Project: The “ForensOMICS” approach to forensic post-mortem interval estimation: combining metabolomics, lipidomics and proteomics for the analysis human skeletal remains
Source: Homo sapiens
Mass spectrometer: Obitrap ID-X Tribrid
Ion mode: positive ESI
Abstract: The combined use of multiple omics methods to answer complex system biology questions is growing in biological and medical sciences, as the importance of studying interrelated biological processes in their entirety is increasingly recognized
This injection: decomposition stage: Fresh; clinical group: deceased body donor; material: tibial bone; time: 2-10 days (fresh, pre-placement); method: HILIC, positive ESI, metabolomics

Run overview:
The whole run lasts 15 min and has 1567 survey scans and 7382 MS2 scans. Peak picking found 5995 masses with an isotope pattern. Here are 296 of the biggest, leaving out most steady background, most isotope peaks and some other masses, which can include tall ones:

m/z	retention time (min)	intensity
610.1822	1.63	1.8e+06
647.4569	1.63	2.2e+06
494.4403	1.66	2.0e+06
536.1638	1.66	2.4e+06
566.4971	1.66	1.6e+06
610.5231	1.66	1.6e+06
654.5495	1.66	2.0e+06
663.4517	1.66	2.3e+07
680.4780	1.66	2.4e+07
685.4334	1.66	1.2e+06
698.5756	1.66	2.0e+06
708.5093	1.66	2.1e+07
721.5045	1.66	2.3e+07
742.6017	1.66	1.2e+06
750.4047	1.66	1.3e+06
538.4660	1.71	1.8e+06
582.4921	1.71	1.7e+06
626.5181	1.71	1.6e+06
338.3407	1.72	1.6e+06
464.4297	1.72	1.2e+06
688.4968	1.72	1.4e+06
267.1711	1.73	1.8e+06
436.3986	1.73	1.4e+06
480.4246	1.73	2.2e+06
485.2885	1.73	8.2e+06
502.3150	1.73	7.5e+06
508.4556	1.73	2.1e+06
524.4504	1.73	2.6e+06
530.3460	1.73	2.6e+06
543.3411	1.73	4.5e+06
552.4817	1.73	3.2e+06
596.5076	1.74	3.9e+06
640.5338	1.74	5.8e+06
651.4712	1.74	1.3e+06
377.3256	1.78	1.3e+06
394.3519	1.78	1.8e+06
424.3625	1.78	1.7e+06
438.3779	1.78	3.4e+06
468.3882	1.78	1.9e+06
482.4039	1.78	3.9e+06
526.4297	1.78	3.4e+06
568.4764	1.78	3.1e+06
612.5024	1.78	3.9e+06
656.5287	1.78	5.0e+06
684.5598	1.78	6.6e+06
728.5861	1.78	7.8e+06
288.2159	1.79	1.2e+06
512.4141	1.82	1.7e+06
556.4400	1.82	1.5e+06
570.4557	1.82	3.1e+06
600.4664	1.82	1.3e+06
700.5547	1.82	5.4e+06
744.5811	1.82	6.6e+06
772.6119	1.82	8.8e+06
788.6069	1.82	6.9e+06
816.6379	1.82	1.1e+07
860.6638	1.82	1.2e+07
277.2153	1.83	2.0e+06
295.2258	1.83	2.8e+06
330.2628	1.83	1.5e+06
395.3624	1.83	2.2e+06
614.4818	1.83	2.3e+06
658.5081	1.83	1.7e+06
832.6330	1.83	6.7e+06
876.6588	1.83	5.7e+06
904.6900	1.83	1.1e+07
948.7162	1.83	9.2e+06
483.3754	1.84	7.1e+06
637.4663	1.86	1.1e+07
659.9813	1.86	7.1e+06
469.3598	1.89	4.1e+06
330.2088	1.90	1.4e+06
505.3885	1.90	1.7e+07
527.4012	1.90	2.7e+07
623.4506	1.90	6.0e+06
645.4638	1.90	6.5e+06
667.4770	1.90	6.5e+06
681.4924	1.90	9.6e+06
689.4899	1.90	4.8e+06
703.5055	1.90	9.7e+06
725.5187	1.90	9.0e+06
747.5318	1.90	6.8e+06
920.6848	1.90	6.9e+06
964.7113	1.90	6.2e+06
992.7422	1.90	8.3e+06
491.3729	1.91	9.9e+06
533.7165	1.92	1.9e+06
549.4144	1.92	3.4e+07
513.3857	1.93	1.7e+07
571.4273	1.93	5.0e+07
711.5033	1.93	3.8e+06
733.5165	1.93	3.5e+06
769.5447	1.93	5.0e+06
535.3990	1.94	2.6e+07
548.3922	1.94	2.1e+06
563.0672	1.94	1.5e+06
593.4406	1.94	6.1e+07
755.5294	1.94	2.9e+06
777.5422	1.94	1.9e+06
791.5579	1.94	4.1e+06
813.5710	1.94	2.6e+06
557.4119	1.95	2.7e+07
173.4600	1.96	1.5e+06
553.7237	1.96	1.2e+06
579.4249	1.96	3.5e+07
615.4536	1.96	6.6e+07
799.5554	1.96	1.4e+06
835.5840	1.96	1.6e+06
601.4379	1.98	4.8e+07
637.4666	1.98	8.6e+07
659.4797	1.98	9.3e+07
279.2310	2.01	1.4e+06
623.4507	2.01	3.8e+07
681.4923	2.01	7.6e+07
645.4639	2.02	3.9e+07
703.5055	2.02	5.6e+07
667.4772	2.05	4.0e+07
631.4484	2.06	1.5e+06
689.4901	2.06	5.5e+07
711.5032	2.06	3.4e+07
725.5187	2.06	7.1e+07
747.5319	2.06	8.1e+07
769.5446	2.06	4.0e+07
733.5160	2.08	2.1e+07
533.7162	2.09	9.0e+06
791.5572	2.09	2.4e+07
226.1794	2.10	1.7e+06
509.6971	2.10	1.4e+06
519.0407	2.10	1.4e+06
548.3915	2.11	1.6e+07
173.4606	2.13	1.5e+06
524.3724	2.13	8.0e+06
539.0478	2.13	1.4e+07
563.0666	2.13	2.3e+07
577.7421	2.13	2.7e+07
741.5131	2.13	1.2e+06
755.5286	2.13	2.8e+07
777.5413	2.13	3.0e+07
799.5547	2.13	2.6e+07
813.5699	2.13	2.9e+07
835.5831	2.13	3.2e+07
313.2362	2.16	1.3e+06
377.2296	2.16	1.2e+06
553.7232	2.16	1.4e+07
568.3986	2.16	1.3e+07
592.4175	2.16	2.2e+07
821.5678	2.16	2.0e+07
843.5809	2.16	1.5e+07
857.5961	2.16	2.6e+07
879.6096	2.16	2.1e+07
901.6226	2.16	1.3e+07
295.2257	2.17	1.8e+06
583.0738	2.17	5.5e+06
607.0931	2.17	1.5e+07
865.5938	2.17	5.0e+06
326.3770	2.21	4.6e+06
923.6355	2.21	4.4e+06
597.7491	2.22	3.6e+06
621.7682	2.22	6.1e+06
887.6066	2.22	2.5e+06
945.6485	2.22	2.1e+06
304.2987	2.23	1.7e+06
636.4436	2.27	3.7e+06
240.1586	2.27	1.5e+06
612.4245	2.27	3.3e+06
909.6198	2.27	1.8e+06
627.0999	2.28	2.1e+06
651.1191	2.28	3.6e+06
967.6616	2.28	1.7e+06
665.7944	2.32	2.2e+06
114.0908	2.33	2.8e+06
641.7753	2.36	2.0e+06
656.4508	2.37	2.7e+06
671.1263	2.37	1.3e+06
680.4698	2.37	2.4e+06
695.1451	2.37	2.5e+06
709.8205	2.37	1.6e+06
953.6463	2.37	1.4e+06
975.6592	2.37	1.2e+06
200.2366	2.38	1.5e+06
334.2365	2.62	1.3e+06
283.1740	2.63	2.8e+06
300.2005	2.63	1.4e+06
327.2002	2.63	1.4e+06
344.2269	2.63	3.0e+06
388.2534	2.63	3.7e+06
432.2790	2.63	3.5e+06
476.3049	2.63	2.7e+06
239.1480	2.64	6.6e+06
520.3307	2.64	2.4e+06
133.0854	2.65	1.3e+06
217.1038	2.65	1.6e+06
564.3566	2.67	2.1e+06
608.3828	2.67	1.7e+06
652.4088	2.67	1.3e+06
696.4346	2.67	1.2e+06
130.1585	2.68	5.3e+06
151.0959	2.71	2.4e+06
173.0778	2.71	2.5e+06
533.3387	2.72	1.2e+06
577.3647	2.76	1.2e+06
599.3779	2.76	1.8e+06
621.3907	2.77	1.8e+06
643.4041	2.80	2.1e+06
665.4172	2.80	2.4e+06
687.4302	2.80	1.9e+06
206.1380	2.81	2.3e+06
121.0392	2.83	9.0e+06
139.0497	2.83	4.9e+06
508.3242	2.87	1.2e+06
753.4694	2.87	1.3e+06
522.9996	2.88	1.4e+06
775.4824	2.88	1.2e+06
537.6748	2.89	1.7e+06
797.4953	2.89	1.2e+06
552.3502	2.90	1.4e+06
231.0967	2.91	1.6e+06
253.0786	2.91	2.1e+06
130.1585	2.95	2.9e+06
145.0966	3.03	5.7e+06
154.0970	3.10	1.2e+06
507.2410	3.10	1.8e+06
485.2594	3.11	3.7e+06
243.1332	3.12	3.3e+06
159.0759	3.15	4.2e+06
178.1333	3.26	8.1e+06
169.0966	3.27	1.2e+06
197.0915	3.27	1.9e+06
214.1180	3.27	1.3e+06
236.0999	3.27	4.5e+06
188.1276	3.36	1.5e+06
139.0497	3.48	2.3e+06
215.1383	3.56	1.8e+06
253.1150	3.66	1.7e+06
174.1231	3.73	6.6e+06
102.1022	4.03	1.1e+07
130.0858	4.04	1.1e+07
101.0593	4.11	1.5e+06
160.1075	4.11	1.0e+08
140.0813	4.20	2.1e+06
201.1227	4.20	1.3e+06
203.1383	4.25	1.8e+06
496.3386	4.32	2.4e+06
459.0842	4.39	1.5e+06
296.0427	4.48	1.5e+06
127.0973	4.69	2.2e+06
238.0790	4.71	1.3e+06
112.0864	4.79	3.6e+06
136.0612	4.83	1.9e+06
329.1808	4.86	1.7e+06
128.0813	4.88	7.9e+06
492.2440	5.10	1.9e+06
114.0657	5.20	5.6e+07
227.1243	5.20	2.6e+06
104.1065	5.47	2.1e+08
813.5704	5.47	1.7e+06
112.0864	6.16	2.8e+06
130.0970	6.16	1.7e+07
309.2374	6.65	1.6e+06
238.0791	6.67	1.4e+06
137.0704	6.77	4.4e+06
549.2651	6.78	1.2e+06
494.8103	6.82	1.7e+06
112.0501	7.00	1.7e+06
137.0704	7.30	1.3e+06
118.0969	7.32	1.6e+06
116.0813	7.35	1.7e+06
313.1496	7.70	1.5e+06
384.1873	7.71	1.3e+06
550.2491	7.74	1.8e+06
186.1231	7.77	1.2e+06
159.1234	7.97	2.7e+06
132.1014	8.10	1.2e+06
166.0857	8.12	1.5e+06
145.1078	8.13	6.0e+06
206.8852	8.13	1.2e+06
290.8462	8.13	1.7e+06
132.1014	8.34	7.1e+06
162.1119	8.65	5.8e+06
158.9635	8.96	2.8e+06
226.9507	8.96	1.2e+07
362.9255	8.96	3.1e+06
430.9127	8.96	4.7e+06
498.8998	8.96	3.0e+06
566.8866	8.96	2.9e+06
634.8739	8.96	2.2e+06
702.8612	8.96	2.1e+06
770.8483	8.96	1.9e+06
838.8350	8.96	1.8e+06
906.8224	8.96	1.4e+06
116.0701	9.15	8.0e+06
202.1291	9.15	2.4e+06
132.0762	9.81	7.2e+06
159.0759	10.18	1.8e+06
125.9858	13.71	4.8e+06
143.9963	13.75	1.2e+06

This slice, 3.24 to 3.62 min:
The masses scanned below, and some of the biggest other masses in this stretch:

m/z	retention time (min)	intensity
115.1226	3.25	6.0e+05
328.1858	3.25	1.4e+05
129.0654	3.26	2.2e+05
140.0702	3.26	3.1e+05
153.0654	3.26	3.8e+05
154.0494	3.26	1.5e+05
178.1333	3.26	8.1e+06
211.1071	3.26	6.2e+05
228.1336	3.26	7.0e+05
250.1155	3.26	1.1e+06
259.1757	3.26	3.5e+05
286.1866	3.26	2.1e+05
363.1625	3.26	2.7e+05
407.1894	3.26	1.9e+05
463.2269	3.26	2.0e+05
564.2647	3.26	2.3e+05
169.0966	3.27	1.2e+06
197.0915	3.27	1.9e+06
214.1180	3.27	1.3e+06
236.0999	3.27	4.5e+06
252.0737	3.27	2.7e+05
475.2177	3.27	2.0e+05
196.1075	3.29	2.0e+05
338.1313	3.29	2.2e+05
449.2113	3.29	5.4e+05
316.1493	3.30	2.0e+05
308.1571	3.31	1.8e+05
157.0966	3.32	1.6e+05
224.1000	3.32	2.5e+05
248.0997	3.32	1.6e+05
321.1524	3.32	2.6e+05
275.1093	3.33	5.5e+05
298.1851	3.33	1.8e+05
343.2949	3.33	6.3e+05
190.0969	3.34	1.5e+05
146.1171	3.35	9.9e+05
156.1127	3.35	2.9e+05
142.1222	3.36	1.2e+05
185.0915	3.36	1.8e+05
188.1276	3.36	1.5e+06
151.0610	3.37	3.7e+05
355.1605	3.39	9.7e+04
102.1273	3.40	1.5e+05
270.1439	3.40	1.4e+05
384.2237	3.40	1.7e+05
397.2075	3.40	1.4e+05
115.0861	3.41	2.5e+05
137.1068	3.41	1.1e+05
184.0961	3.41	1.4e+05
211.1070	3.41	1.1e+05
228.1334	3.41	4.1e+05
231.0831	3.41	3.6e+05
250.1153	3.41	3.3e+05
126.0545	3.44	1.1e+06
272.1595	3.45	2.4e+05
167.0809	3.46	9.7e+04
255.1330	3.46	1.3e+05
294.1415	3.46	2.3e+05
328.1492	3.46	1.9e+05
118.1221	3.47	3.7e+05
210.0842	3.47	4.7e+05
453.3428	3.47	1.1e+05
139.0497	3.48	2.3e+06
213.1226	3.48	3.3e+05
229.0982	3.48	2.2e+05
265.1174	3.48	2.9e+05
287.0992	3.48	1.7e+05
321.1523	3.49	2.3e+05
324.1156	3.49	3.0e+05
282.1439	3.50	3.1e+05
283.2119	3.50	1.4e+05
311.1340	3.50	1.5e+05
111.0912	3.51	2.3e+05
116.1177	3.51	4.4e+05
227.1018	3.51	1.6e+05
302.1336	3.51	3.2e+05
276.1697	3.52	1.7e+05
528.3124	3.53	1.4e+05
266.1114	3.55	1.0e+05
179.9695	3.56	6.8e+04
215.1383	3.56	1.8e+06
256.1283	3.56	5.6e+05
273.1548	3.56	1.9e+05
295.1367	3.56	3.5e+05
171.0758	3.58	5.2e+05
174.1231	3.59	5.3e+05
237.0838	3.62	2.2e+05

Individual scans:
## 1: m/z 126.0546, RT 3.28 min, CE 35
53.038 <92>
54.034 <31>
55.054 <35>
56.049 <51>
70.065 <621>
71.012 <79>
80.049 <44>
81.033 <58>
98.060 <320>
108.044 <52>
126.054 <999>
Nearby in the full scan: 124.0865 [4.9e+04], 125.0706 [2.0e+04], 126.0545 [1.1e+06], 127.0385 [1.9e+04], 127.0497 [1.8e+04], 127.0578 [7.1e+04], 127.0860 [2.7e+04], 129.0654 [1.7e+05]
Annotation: Composition C6H8NO2+; not identified further.
Fragment ions:
53.038: C4H5+ (C2H3NO2 lost)
54.034: C3H4N+ (C3H4O2 lost)
55.054: C4H7+ (C2HNO2 lost)
56.049: C3H6N+ (C3H2O2 lost)
70.065: C4H8N+ (C2O2 lost)
71.012: C3H3O2+ (C3H5N lost)
80.049: C5H6N+ (CH2O2 lost)
81.033: C5H5O+ (CH3NO lost)
98.060: C5H8NO+ (CO lost)
108.044: C6H6NO+ (H2O lost)
126.054: precursor

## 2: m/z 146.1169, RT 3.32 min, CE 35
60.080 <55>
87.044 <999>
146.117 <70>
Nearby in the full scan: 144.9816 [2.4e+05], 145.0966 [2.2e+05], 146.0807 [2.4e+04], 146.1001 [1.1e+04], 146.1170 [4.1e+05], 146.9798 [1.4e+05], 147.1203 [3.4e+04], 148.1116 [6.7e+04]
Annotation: Composition C7H16NO2+; not identified further.
Fragment ions:
60.080: C3H10N+ (C4H6O2 lost)
87.044: C4H7O2+ (C3H9N lost)
146.117: precursor

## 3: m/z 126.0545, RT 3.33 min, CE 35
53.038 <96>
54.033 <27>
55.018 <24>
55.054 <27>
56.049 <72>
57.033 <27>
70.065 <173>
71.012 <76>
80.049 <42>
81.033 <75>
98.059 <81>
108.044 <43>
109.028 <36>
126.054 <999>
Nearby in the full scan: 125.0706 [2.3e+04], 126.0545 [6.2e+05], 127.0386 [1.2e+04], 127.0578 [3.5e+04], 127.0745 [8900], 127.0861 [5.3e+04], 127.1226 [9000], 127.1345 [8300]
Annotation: Composition C6H8NO2+; not identified further.
Fragment ions:
53.038: C4H5+ (C2H3NO2 lost)
54.033: C3H4N+ (C3H4O2 lost)
55.018: C3H3O+ (C3H5NO lost)
55.054: C4H7+ (C2HNO2 lost)
56.049: C3H6N+ (C3H2O2 lost)
57.033: C3H5O+ (C3H3NO lost)
70.065: C4H8N+ (C2O2 lost)
71.012: C3H3O2+ (C3H5N lost)
80.049: C5H6N+ (CH2O2 lost)
81.033: C5H5O+ (CH3NO lost)
98.059: C5H8NO+ (CO lost)
108.044: C6H6NO+ (H2O lost)
109.028: C6H5O2+ (NH3 lost)
126.054: precursor

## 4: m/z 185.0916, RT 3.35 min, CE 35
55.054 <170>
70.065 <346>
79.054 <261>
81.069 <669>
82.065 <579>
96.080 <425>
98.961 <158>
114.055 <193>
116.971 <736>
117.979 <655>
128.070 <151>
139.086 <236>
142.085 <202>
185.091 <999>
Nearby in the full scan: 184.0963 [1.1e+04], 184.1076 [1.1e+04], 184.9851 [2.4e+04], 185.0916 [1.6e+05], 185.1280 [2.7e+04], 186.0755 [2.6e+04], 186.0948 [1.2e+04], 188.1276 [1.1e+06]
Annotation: Composition C8H13N2O3+; not identified further.
Fragment ions:
55.054: C4H7+
70.065: C4H8N+
79.054: C6H7+
81.069: C6H9+
82.065: C5H8N+
96.080: C6H10N+ (C2H3NO3 lost)
114.055: C5H8NO2+ (C3H5NO lost)
128.070: C6H10NO2+ (C2H3NO lost)
139.086: C7H11N2O+ (CH2O2 lost)
142.085: C7H12NO2+ (HNCO lost)
185.091: precursor

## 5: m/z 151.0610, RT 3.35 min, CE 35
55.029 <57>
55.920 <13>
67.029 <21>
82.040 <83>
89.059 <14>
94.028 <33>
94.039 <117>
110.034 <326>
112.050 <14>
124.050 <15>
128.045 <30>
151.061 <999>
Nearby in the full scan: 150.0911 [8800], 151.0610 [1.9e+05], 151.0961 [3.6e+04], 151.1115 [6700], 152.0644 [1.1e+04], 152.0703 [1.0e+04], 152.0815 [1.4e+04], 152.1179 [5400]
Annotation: Composition C6H7N4O+; not identified further.
Fragment ions:
55.029: C2H3N2+ (C4H4N2O lost)
67.029: C3H3N2+ (C3H4N2O lost)
82.040: C3H4N3+ (C3H3NO lost)
94.028: C5H4NO+ (CH3N3 lost)
94.039: C4H4N3+ (C2H3NO lost)
110.034: C4H4N3O+ (C2H3N lost)
112.050: C4H6N3O+ (C2HN lost)
124.050: C5H6N3O+ (HCN lost)
151.061: precursor

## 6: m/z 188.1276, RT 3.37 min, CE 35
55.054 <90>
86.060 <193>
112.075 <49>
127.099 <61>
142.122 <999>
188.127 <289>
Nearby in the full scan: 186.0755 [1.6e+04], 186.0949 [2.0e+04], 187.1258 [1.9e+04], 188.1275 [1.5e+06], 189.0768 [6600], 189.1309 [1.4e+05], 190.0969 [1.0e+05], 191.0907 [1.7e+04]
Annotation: [M+H]+ of C9H17NO3; probably 4-methyl-2-(2-oxopropylamino)pentanoic acid, CC(=O)CNC(CC(C)C)C(=O)O or a near isomer.
Fragment ions:
55.054: C4H7+
86.060: C4H8NO+
112.075: C6H10NO+ (C3H8O2 lost)
142.122: C8H16NO+ (CH2O2 lost)
188.127: precursor

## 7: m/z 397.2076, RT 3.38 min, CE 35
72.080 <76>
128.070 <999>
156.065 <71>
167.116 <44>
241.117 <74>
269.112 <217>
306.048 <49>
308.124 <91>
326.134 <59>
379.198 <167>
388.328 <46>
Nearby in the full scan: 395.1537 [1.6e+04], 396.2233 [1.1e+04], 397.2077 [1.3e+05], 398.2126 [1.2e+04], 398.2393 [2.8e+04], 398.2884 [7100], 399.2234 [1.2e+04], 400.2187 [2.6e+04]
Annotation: Ion formula probably C18H29N4O6+.
Fragment ions:
72.080: C4H10N+
128.070: C6H10NO2+
156.065: C7H10NO3+
241.117: C11H17N2O4+
269.112: C12H17N2O5+

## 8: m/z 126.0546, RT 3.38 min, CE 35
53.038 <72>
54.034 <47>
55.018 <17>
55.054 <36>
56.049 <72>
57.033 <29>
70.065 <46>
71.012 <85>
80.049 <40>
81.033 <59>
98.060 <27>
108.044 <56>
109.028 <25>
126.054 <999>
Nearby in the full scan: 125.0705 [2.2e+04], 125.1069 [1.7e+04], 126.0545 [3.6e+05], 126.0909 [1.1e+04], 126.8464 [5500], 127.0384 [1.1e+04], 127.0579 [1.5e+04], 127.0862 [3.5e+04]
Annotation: Composition C6H8NO2+; not identified further.
Fragment ions:
53.038: C4H5+ (C2H3NO2 lost)
54.034: C3H4N+ (C3H4O2 lost)
55.018: C3H3O+ (C3H5NO lost)
55.054: C4H7+ (C2HNO2 lost)
56.049: C3H6N+ (C3H2O2 lost)
57.033: C3H5O+ (C3H3NO lost)
70.065: C4H8N+ (C2O2 lost)
71.012: C3H3O2+ (C3H5N lost)
80.049: C5H6N+ (CH2O2 lost)
81.033: C5H5O+ (CH3NO lost)
98.060: C5H8NO+ (CO lost)
108.044: C6H6NO+ (H2O lost)
109.028: C6H5O2+ (NH3 lost)
126.054: precursor

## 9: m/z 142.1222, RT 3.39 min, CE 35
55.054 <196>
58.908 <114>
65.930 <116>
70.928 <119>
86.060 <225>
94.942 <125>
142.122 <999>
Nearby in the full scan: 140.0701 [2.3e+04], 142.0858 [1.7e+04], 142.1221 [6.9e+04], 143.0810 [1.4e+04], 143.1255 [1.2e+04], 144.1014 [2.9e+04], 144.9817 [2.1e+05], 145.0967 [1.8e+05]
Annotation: Appears at about the same time as scan 6, which has this ion among its fragments, so it may be a piece formed before the scan. From this scan alone: Composition C8H16NO+; not identified further. May be an in-source fragment.

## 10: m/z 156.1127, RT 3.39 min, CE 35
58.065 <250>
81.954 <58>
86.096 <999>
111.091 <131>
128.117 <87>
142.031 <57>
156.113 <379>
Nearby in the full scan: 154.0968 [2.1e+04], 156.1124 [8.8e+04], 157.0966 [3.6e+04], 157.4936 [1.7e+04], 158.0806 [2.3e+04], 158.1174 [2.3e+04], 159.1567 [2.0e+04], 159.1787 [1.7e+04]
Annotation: Likely formula C7H13N3O ([M+H]+, ion C7H14N3O+).
Fragment ions:
58.065: C3H8N+ (C4H6N2O lost)
86.096: C5H12N+ (C2H2N2O lost)
111.091: C6H11N2+ (CH3NO lost)
128.117: C6H14N3+ (CO lost)
156.113: precursor
Structure candidates for C7H13N3O [M+H]+, most likely first:
2-amino-4-butan-2-yl-1,4-dihydroimidazol-5-one, CCC(C)C1N=C(N)NC1=O: 0.12
none of these: 0.88

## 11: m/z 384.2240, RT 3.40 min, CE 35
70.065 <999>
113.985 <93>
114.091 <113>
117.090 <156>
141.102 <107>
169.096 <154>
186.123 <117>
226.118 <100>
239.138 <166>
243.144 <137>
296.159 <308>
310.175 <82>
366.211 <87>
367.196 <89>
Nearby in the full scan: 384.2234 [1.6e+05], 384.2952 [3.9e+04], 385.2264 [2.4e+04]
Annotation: Ion formula probably C17H30N5O5+.
Fragment ions:
70.065: C4H8N+
114.091: C6H12NO+
117.090: C6H13O2+
141.102: C7H13N2O+
169.096: C8H13N2O2+
186.123: C8H16N3O2+
226.118: C10H16N3O3+
239.138: C12H19N2O3+
243.144: C10H19N4O3+
296.159: C14H22N3O4+ (C3H8N2O lost)
310.175: C15H24N3O4+ (C2H6N2O lost)
366.211: C17H28N5O4+ (H2O lost)
367.196: C17H27N4O5+ (NH3 lost)

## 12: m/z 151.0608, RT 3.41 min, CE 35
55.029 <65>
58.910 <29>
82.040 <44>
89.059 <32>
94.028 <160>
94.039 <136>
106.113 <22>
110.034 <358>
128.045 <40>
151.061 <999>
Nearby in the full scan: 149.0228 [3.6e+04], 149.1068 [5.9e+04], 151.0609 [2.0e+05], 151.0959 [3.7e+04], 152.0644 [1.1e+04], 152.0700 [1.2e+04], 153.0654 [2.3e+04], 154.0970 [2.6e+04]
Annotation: Composition C6H7N4O+; not identified further.
Fragment ions:
55.029: C2H3N2+ (C4H4N2O lost)
82.040: C3H4N3+ (C3H3NO lost)
94.028: C5H4NO+ (CH3N3 lost)
94.039: C4H4N3+ (C2H3NO lost)
110.034: C4H4N3O+ (C2H3N lost)
151.061: precursor

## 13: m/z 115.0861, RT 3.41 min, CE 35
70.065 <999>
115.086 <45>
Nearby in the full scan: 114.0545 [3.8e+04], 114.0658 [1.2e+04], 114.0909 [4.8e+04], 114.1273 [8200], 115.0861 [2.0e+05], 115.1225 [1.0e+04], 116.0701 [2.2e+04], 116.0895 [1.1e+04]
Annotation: Composition C5H11N2O+; not identified further. May be an in-source fragment.
Fragment ions:
70.065: C4H8N+ (CH3NO lost)
115.086: precursor

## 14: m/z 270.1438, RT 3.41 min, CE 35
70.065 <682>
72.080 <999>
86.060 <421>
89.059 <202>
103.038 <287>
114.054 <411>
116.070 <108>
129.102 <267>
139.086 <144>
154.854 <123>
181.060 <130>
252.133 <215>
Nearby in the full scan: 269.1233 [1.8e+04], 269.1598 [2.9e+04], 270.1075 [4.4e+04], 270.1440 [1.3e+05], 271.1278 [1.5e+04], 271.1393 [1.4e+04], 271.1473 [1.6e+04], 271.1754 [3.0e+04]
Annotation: Likely formula C12H19N3O4 ([M+H]+, ion C12H20N3O4+).
Fragment ions:
70.065: C4H8N+
72.080: C4H10N+
86.060: C4H8NO+
89.059: C4H9O2+
103.038: C4H7O3+
114.054: C5H8NO2+
116.070: C5H10NO2+
129.102: C6H13N2O+
139.086: C7H11N2O+
181.060: C8H9N2O3+ (C4H11NO lost)
252.133: C12H18N3O3+ (H2O lost)

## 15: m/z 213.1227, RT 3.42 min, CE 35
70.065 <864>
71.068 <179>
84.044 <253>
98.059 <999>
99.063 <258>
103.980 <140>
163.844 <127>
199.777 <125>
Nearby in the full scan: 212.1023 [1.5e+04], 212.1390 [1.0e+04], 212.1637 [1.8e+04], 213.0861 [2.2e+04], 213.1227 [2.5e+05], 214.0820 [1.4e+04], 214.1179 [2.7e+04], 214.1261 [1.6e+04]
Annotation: Likely formula C10H16N2O3 ([M+H]+, ion C10H17N2O3+).
Fragment ions:
70.065: C4H8N+
84.044: C4H6NO+
98.059: C5H8NO+
Structure candidates for C10H16N2O3 [M+H]+, most likely first:
2-(morpholine-4-carbonyl)pyrrolidine-1-carbaldehyde, O=CN1CCCC1C(=O)N1CCOCC1: 0.23
Pro-Pro, O=C(O)C1CCCN1C(=O)C1CCCN1: 0.05
none of these: 0.72

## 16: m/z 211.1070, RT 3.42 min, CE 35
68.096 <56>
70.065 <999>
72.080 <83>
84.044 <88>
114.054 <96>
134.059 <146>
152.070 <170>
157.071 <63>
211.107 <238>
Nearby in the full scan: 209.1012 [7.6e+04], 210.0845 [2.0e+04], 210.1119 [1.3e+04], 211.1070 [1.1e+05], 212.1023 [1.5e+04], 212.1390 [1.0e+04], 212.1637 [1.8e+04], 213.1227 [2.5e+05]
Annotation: Composition C10H15N2O3+; not identified further.
Fragment ions:
70.065: C4H8N+
72.080: C4H10N+
84.044: C4H6NO+
114.054: C5H8NO2+ (C5H7NO lost)
134.059: C8H8NO+ (C2H7NO2 lost)
152.070: C8H10NO2+ (C2H5NO lost)
211.107: precursor

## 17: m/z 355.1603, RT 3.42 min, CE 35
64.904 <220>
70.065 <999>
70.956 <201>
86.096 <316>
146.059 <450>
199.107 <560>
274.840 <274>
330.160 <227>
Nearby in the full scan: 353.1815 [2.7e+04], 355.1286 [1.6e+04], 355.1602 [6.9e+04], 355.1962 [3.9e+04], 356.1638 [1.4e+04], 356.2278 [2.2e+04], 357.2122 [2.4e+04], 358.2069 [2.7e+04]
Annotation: Ranked ion formulas (unconfirmed): C15H23N4O6+, score 0.34. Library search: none.

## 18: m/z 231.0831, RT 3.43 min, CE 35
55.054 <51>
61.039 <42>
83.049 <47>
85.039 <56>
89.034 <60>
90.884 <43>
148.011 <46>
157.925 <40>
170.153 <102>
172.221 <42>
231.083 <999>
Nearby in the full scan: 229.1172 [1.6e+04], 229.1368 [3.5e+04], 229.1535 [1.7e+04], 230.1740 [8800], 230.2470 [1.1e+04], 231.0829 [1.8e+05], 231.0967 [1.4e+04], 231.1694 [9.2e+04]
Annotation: Composition C8H16NaO6+; not identified further. This ion alone may not settle the call.

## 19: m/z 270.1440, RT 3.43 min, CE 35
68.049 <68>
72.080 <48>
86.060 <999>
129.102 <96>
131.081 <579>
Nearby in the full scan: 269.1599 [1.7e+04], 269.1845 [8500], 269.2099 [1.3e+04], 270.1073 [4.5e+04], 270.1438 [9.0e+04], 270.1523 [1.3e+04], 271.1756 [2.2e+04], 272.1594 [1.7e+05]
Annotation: Likely formula C12H19N3O4 ([M+H]+, ion C12H20N3O4+).
Fragment ions:
68.049: C4H6N+
72.080: C4H10N+
86.060: C4H8NO+
129.102: C6H13N2O+
131.081: C5H11N2O2+

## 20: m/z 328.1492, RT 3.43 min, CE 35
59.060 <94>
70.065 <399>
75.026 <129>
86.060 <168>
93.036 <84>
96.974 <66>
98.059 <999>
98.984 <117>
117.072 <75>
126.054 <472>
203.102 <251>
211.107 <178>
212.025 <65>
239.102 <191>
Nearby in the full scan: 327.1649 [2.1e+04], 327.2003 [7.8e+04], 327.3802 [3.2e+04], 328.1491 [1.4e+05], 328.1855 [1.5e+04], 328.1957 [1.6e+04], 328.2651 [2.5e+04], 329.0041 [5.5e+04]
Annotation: Likely formula C14H21N3O6 ([M+H]+, ion C14H22N3O6+).
Fragment ions:
59.060: C2H7N2+
70.065: C4H8N+
86.060: C4H8NO+
98.059: C5H8NO+
126.054: C6H8NO2+
203.102: C8H15N2O4+
211.107: C10H15N2O3+
239.102: C11H15N2O4+ (C3H7NO2 lost)
Structure candidates for C14H21N3O6 [M+H]+, most likely first:
CC(NC(=O)C1CC(O)CN1C(=O)C1CCCN1C=O)C(=O)O (in silico): 0.22
none of these: 0.78

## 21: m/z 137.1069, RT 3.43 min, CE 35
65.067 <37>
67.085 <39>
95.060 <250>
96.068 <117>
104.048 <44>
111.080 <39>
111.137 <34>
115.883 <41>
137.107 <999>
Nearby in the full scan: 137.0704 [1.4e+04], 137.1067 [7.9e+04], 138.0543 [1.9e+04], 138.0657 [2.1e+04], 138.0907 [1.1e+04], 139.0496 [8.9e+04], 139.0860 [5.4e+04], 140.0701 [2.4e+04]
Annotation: Likely formula C8H12N2 ([M+H]+, ion C8H13N2+).
Fragment ions:
95.060: C5H7N2+ (C3H6 lost)
137.107: precursor
Structure candidates, most likely first:
2-Isopropyl-5-methylpyrazine, Cc1cnc(C(C)C)cn1 as [M+H]+: 0.35
3-methyl-1-propan-2-ylpyrazin-1-ium, Cc1c[n+](C(C)C)ccn1 as [M]+: 0.05
2-(cyclopropylmethyl)-1-methylimidazole, Cn1ccnc1CC1CC1 as [M+H]+: 0.03
none of these: 0.57

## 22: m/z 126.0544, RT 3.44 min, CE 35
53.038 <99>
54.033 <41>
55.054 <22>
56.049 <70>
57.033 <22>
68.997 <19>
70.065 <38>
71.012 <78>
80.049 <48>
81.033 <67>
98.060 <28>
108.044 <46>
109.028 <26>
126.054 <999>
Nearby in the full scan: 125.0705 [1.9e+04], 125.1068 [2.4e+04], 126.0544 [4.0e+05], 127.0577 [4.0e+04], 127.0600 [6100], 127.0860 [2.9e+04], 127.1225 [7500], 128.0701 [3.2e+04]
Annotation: Composition C6H8NO2+; not identified further.
Fragment ions:
53.038: C4H5+ (C2H3NO2 lost)
54.033: C3H4N+ (C3H4O2 lost)
55.054: C4H7+ (C2HNO2 lost)
56.049: C3H6N+ (C3H2O2 lost)
57.033: C3H5O+ (C3H3NO lost)
68.997: C3HO2+ (C3H7N lost)
70.065: C4H8N+ (C2O2 lost)
71.012: C3H3O2+ (C3H5N lost)
80.049: C5H6N+ (CH2O2 lost)
81.033: C5H5O+ (CH3NO lost)
98.060: C5H8NO+ (CO lost)
108.044: C6H6NO+ (H2O lost)
109.028: C6H5O2+ (NH3 lost)
126.054: precursor

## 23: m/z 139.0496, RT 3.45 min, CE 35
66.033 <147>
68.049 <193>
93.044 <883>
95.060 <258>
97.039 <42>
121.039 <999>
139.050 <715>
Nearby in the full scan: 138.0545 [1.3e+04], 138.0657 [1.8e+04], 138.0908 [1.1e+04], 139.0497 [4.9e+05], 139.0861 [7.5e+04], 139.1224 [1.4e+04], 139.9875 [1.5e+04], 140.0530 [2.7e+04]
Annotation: Putatively Urocanic acid (C6H6N2O2, [M+H]+): [nH]1cncc1C=CC(=O)O Stereochemistry is not determined.
Fragment ions:
66.033: C4H4N+ (C2H3NO2 lost)
68.049: C4H6N+ (C2HNO2 lost)
93.044: C5H5N2+ (CH2O2 lost)
95.060: C5H7N2+ (CO2 lost)
97.039: C4H5N2O+ (C2H2O lost)
121.039: C6H5N2O+ (H2O lost)
139.050: precursor

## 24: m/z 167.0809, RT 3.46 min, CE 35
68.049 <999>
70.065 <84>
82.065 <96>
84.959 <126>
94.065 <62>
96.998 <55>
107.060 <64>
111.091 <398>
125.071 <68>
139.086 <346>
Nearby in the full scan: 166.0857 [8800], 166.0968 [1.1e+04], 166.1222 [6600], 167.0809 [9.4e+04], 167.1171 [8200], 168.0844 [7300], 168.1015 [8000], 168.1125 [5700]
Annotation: Composition C8H11N2O2+; not identified further.
Fragment ions:
68.049: C4H6N+ (C4H5NO2 lost)
70.065: C4H8N+ (C4H3NO2 lost)
82.065: C5H8N+ (C3H3NO2 lost)
94.065: C6H8N+ (C2H3NO2 lost)
107.060: C6H7N2+ (C2H4O2 lost)
111.091: C6H11N2+ (C2O2 lost)
125.071: C6H9N2O+ (C2H2O lost)
139.086: C7H11N2O+ (CO lost)

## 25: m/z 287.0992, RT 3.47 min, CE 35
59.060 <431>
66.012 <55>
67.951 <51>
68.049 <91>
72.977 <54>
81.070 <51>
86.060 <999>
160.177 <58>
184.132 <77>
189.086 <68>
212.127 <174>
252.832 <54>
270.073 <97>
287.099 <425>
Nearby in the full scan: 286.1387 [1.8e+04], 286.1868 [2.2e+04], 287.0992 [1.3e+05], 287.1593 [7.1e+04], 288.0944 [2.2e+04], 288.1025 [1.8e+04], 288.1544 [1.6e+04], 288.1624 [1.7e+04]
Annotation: Tentatively Phenylacetylglutamine, NC(=O)CCC(NC(=O)Cc1ccccc1)C(=O)O (C13H16N2O4, [M+Na]+).
Fragment ions:
59.060: C2H7N2+
68.049: C4H6N+
81.070: C6H9+
86.060: C4H8NO+
189.086: C7H13N2O4+ (C6H3Na lost)
270.073: C13H13NNaO4+ (NH3 lost)
287.099: precursor
Structure candidates for C13H16N2O4 [M+Na]+, most likely first:
Phenylacetylglutamine, NC(=O)CCC(NC(=O)Cc1ccccc1)C(=O)O: 0.63
none of these: 0.37

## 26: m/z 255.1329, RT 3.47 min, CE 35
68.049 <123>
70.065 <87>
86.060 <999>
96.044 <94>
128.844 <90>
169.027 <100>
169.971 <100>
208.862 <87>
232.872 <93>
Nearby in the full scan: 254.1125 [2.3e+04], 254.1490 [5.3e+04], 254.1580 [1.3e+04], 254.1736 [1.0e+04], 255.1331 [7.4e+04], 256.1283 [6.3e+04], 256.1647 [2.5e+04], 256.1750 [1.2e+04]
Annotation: Composition C12H19N2O4+; not identified further.
Fragment ions:
68.049: C4H6N+
70.065: C4H8N+
86.060: C4H8NO+
96.044: C5H6NO+

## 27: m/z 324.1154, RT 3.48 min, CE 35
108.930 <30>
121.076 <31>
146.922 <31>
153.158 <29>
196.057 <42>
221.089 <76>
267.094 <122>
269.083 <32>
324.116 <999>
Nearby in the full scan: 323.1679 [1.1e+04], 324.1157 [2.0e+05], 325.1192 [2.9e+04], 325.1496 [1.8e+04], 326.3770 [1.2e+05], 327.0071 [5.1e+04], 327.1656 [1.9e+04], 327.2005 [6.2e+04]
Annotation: Likely formula C12H19N3O6 ([M+Na]+, ion C12H19N3NaO6+).
Fragment ions:
121.076: C7H9N2+
196.057: C7H11NNaO4+
221.089: C9H14N2NaO3+
267.094: C10H16N2NaO5+ (C2H3NO lost)
324.116: precursor
Structure candidates for C12H19N3O6 [M+Na]+, most likely first:
CC(=O)N1CC(O)CC1C(=O)NC(C)C(=O)NCC(=O)O (in silico): 0.10
none of these: 0.90

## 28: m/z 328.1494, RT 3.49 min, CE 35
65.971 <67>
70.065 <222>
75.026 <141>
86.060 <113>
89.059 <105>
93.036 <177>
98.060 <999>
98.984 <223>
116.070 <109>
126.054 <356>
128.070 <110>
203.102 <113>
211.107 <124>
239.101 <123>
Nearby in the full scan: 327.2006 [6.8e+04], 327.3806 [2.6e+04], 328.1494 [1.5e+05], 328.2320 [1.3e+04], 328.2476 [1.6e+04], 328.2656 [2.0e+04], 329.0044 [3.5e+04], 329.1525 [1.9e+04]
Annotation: Likely formula C14H21N3O6 ([M+H]+, ion C14H22N3O6+).
Fragment ions:
70.065: C4H8N+
86.060: C4H8NO+
89.059: C4H9O2+
98.060: C5H8NO+
116.070: C5H10NO2+
126.054: C6H8NO2+
128.070: C6H10NO2+
203.102: C8H15N2O4+
211.107: C10H15N2O3+
239.101: C11H15N2O4+ (C3H7NO2 lost)
Structure candidates for C14H21N3O6 [M+H]+, most likely first:
CC(NC(=O)C1CC(O)CN1C(=O)C1CCCN1C=O)C(=O)O (in silico): 0.22
none of these: 0.78

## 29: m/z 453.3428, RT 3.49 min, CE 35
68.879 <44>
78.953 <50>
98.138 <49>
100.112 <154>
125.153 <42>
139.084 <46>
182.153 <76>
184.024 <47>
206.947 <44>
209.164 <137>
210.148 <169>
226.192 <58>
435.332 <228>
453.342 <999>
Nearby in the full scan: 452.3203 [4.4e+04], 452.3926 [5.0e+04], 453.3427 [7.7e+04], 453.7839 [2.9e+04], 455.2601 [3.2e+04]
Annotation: Composition C24H45N4O4+; not identified further.
Fragment ions:
100.112: C6H14N+
182.153: C11H20NO+
209.164: C12H21N2O+
210.148: C12H20NO2+
435.332: C24H43N4O3+ (H2O lost)
453.342: precursor

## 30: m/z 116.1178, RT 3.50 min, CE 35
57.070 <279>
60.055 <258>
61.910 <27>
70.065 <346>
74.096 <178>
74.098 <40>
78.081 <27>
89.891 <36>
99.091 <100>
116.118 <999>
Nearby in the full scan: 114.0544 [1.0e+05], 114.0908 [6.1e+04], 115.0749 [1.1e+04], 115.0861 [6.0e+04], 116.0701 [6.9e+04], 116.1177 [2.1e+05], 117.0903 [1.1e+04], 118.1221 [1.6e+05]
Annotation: Likely formula C5H13N3 ([M+H]+, ion C5H14N3+).
Fragment ions:
57.070: C4H9+ (CH5N3 lost)
70.065: C4H8N+ (CH6N2 lost)
74.096: C4H12N+ (CH2N2 lost)
99.091: C5H11N2+ (NH3 lost)
116.118: precursor
Structure candidates for C5H13N3 [M+H]+, most likely first:
2-butylguanidine, CCCCN=C(N)N: 0.22
none of these: 0.78

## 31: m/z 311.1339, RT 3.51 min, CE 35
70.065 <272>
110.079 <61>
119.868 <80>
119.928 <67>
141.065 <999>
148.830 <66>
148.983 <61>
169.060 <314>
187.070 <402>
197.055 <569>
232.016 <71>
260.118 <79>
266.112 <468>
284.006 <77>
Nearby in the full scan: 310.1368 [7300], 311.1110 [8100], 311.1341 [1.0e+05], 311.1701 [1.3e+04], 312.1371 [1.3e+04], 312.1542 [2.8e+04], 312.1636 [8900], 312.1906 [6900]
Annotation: Composition C13H19N4O5+; not identified further. Likely class: Carboxylic acids and derivatives.
Fragment ions:
70.065: C4H8N+
141.065: C6H9N2O2+
169.060: C7H9N2O3+
187.070: C7H11N2O4+
197.055: C8H9N2O4+
266.112: C12H16N3O4+ (CH3NO lost)

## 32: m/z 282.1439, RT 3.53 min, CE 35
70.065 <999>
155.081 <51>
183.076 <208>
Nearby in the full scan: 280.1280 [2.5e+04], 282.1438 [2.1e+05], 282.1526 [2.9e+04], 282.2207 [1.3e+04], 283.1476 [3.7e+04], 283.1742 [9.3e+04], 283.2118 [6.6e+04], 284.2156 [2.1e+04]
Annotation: Appears at about the same time as scan 25, and together they fit one molecule, C13H16N2O4, as [M+Na]+ there and [M+NH4]+ here. That would make the ion C13H20N3O4+.
Fragment ions:
70.065: C4H8N+
155.081: C7H11N2O2+
183.076: C8H11N2O3+ (C5H9NO lost)

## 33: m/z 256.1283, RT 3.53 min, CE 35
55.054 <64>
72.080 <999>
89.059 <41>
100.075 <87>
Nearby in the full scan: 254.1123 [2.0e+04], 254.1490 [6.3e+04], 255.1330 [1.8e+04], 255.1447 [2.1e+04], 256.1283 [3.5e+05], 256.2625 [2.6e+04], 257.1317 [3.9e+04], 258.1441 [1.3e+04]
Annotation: Composition C11H18N3O4+; not identified further. Likely class: Carboxylic acids and derivatives.
Fragment ions:
55.054: C4H7+
72.080: C4H10N+
89.059: C4H9O2+
100.075: C5H10NO+

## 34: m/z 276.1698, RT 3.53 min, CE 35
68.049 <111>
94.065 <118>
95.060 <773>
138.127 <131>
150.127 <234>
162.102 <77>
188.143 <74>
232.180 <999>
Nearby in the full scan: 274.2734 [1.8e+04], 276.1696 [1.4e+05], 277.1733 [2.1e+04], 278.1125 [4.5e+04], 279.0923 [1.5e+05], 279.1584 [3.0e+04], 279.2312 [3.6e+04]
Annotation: Composition C15H22N3O2+; not identified further.
Fragment ions:
68.049: C4H6N+
94.065: C6H8N+
95.060: C5H7N2+
138.127: C9H16N+
150.127: C10H16N+
162.102: C9H12N3+
188.143: C13H18N+ (C2H4N2O2 lost)
232.180: C14H22N3+ (CO2 lost)
Structure candidates for C15H21N3O2 [M+H]+, most likely first:
CCCCCc1cccn1C(Cc1cnc[nH]1)C(=O)O (in silico): 0.12
none of these: 0.88

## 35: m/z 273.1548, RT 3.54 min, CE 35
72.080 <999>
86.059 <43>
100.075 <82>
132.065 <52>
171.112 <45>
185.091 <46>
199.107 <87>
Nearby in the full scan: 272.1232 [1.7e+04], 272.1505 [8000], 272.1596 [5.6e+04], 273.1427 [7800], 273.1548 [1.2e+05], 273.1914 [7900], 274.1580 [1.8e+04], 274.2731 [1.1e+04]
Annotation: Likely formula C11H20N4O4 ([M+H]+, ion C11H21N4O4+).
Fragment ions:
72.080: C4H10N+
86.059: C4H8NO+
100.075: C5H10NO+
132.065: C5H10NO3+
171.112: C8H15N2O2+
185.091: C8H13N2O3+ (C3H8N2O lost)
199.107: C9H15N2O3+ (C2H6N2O lost)
Structure candidates for C11H20N4O4 [M+H]+, most likely first:
CC(NC(=O)C(NC=O)C(C)C)C(=O)NCC(N)=O (in silico): 0.13
none of these: 0.87

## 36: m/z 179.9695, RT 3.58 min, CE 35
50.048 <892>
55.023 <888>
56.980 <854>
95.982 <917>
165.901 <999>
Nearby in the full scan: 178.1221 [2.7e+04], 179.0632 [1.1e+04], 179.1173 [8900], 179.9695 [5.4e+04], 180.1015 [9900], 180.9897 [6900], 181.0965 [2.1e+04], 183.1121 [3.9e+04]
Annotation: Likely inorganic or metal-containing ion.

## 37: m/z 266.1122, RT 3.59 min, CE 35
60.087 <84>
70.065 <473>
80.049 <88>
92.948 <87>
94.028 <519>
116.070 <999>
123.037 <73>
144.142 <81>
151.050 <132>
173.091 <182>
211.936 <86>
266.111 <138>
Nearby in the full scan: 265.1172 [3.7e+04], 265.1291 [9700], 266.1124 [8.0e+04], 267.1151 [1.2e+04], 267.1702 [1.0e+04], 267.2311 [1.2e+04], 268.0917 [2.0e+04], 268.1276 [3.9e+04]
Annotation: Likely formula C12H15N3O4 ([M+H]+, ion C12H16N3O4+). Likely class: Carboxylic acids and derivatives.
Fragment ions:
70.065: C4H8N+
80.049: C5H6N+
94.028: C5H4NO+
116.070: C5H10NO2+
151.050: C7H7N2O2+
173.091: C7H13N2O3+ (C5H3NO lost)
266.111: precursor
Structure candidates for C12H15N3O4 [M+H]+, most likely first:
O=C(NCC(=O)N1CCCC1C(=O)O)c1ccc[nH]1 (in silico): 0.21
none of these: 0.79

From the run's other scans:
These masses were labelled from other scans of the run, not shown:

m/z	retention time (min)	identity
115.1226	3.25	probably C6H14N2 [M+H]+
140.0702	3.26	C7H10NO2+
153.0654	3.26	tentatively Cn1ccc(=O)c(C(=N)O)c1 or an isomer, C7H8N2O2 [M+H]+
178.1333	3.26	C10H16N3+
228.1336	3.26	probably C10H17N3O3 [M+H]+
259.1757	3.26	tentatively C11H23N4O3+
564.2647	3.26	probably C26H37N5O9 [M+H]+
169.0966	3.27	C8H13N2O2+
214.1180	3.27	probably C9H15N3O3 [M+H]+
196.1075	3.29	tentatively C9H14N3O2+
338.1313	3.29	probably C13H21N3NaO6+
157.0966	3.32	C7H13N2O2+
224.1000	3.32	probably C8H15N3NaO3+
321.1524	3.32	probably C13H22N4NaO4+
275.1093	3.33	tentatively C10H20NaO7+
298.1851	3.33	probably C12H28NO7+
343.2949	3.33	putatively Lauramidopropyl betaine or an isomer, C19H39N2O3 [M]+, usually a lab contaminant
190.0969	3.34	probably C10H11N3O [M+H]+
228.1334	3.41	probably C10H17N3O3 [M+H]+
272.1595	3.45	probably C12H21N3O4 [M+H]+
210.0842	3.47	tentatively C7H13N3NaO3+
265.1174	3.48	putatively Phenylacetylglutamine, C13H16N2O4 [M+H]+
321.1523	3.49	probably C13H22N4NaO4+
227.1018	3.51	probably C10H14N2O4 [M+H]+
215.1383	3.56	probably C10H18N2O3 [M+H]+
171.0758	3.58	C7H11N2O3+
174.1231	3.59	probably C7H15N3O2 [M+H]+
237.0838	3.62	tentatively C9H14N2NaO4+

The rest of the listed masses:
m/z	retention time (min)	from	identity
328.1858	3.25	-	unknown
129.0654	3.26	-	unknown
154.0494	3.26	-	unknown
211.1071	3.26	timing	probably [M+H-NH3]+ of the molecule that gives 228.1336 (C10H17N3O3)
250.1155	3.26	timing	probably [M+Na]+ of the molecule that gives 228.1336 (C10H17N3O3)
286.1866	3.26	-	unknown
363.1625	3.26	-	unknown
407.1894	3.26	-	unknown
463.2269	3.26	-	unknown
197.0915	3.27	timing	probably [M+H-NH3]+ of the molecule that gives 214.1180 (C9H15N3O3)
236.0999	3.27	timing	probably [M+Na]+ of the molecule that gives 214.1180 (C9H15N3O3)
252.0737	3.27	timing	probably [M+K]+ of the molecule that gives 214.1180 (C9H15N3O3)
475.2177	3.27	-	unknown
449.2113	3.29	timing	probably [2M+Na]+ of the molecule that gives 214.1180 (C9H15N3O3)
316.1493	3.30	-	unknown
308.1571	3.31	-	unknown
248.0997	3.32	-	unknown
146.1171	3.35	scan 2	C7H16NO2+
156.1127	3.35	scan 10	probably C7H13N3O [M+H]+
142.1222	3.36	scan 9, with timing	C8H16NO+, probably an in-source fragment of the molecule that gives 188.1276 (likely 4-methyl-2-(2-oxopropylamino)pentanoic acid or an isomer)
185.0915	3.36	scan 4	C8H13N2O3+
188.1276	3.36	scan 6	likely 4-methyl-2-(2-oxopropylamino)pentanoic acid or an isomer, C9H17NO3 [M+H]+
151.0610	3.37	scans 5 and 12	C6H7N4O+
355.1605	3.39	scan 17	unknown
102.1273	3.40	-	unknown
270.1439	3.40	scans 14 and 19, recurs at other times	probably C12H19N3O4 [M+H]+ (perhaps background, or a peak's tail)
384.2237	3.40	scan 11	tentatively C17H30N5O5+
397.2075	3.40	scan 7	tentatively C18H29N4O6+
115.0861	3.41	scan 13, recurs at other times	C5H11N2O+ (perhaps background, or a peak's tail)
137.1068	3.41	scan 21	probably C8H12N2 [M+H]+
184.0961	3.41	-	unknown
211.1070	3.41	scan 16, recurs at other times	C10H15N2O3+ (perhaps background, or a peak's tail)
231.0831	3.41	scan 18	probably C8H16NaO6+
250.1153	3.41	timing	probably [M+Na]+ of the molecule that gives 228.1334 (C10H17N3O3)
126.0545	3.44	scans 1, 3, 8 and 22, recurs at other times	C6H8NO2+ (perhaps background, or a peak's tail)
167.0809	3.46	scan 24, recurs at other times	C8H11N2O2+ (perhaps background, or a peak's tail)
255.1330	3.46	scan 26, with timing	probably [M+H-NH3]+ of the molecule that gives 272.1595 (C12H21N3O4)
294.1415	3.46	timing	probably [M+Na]+ of the molecule that gives 272.1595 (C12H21N3O4)
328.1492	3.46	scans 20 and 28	probably C14H21N3O6 [M+H]+
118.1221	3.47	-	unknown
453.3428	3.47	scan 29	C24H45N4O4+
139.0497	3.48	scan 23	putatively Urocanic acid, C6H6N2O2 [M+H]+
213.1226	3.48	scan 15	probably C10H16N2O3 [M+H]+
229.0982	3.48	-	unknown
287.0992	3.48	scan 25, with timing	probably [M+Na]+ of the molecule that gives 265.1174 (putatively Phenylacetylglutamine)
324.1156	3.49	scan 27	probably C12H19N3O6 [M+Na]+
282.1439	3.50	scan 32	tentatively C13H20N3O4+
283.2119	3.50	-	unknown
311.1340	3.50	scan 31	C13H19N4O5+
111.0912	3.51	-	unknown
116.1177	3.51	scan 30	probably C5H13N3 [M+H]+
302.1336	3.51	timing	probably [M+H]+ of the molecule that gives 324.1156 (C12H19N3O6)
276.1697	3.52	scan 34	C15H22N3O2+
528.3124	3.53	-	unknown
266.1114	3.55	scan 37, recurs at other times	probably C12H15N3O4 [M+H]+ (perhaps background, or a peak's tail)
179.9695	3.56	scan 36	probably an inorganic or metal-containing ion
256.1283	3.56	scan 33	C11H18N3O4+
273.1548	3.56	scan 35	probably C11H20N4O4 [M+H]+
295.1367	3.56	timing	probably [M+Na]+ of the molecule that gives 273.1548 (C11H20N4O4)

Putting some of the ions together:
- At 3.26 min, 3 masses probably come from one molecule, C10H17N3O3: 228.1336 [M+H]+, 250.1155 [M+Na]+ and 211.1071 [M+H-NH3]+.
- At 3.27 min, 5 masses probably come from one molecule, C9H15N3O3: 214.1180 [M+H]+, 236.0999 [M+Na]+, 252.0737 [M+K]+, 449.2113 [2M+Na]+ and 197.0915 [M+H-NH3]+.
- At 3.36 min, 2 masses probably come from one molecule, likely 4-methyl-2-(2-oxopropylamino)pentanoic acid or an isomer (C9H17NO3): 188.1276 [M+H]+ and 142.1222 fragment.
- At 3.41 min, 2 masses probably come from one molecule, C10H17N3O3: 228.1334 [M+H]+ and 250.1153 [M+Na]+.
- At 3.45 min, 3 masses probably come from one molecule, C12H21N3O4: 272.1595 [M+H]+, 294.1415 [M+Na]+ and 255.1330 [M+H-NH3]+.
- At 3.48 min, 2 masses probably come from one molecule, putatively Phenylacetylglutamine (C13H16N2O4): 265.1174 [M+H]+ and 287.0992 [M+Na]+.
- At 3.49 min, 2 masses probably come from one molecule, C12H19N3O6: 324.1156 [M+Na]+ and 302.1336 [M+H]+.
- At 3.56 min, 2 masses probably come from one molecule, C11H20N4O4: 273.1548 [M+H]+ and 295.1367 [M+Na]+.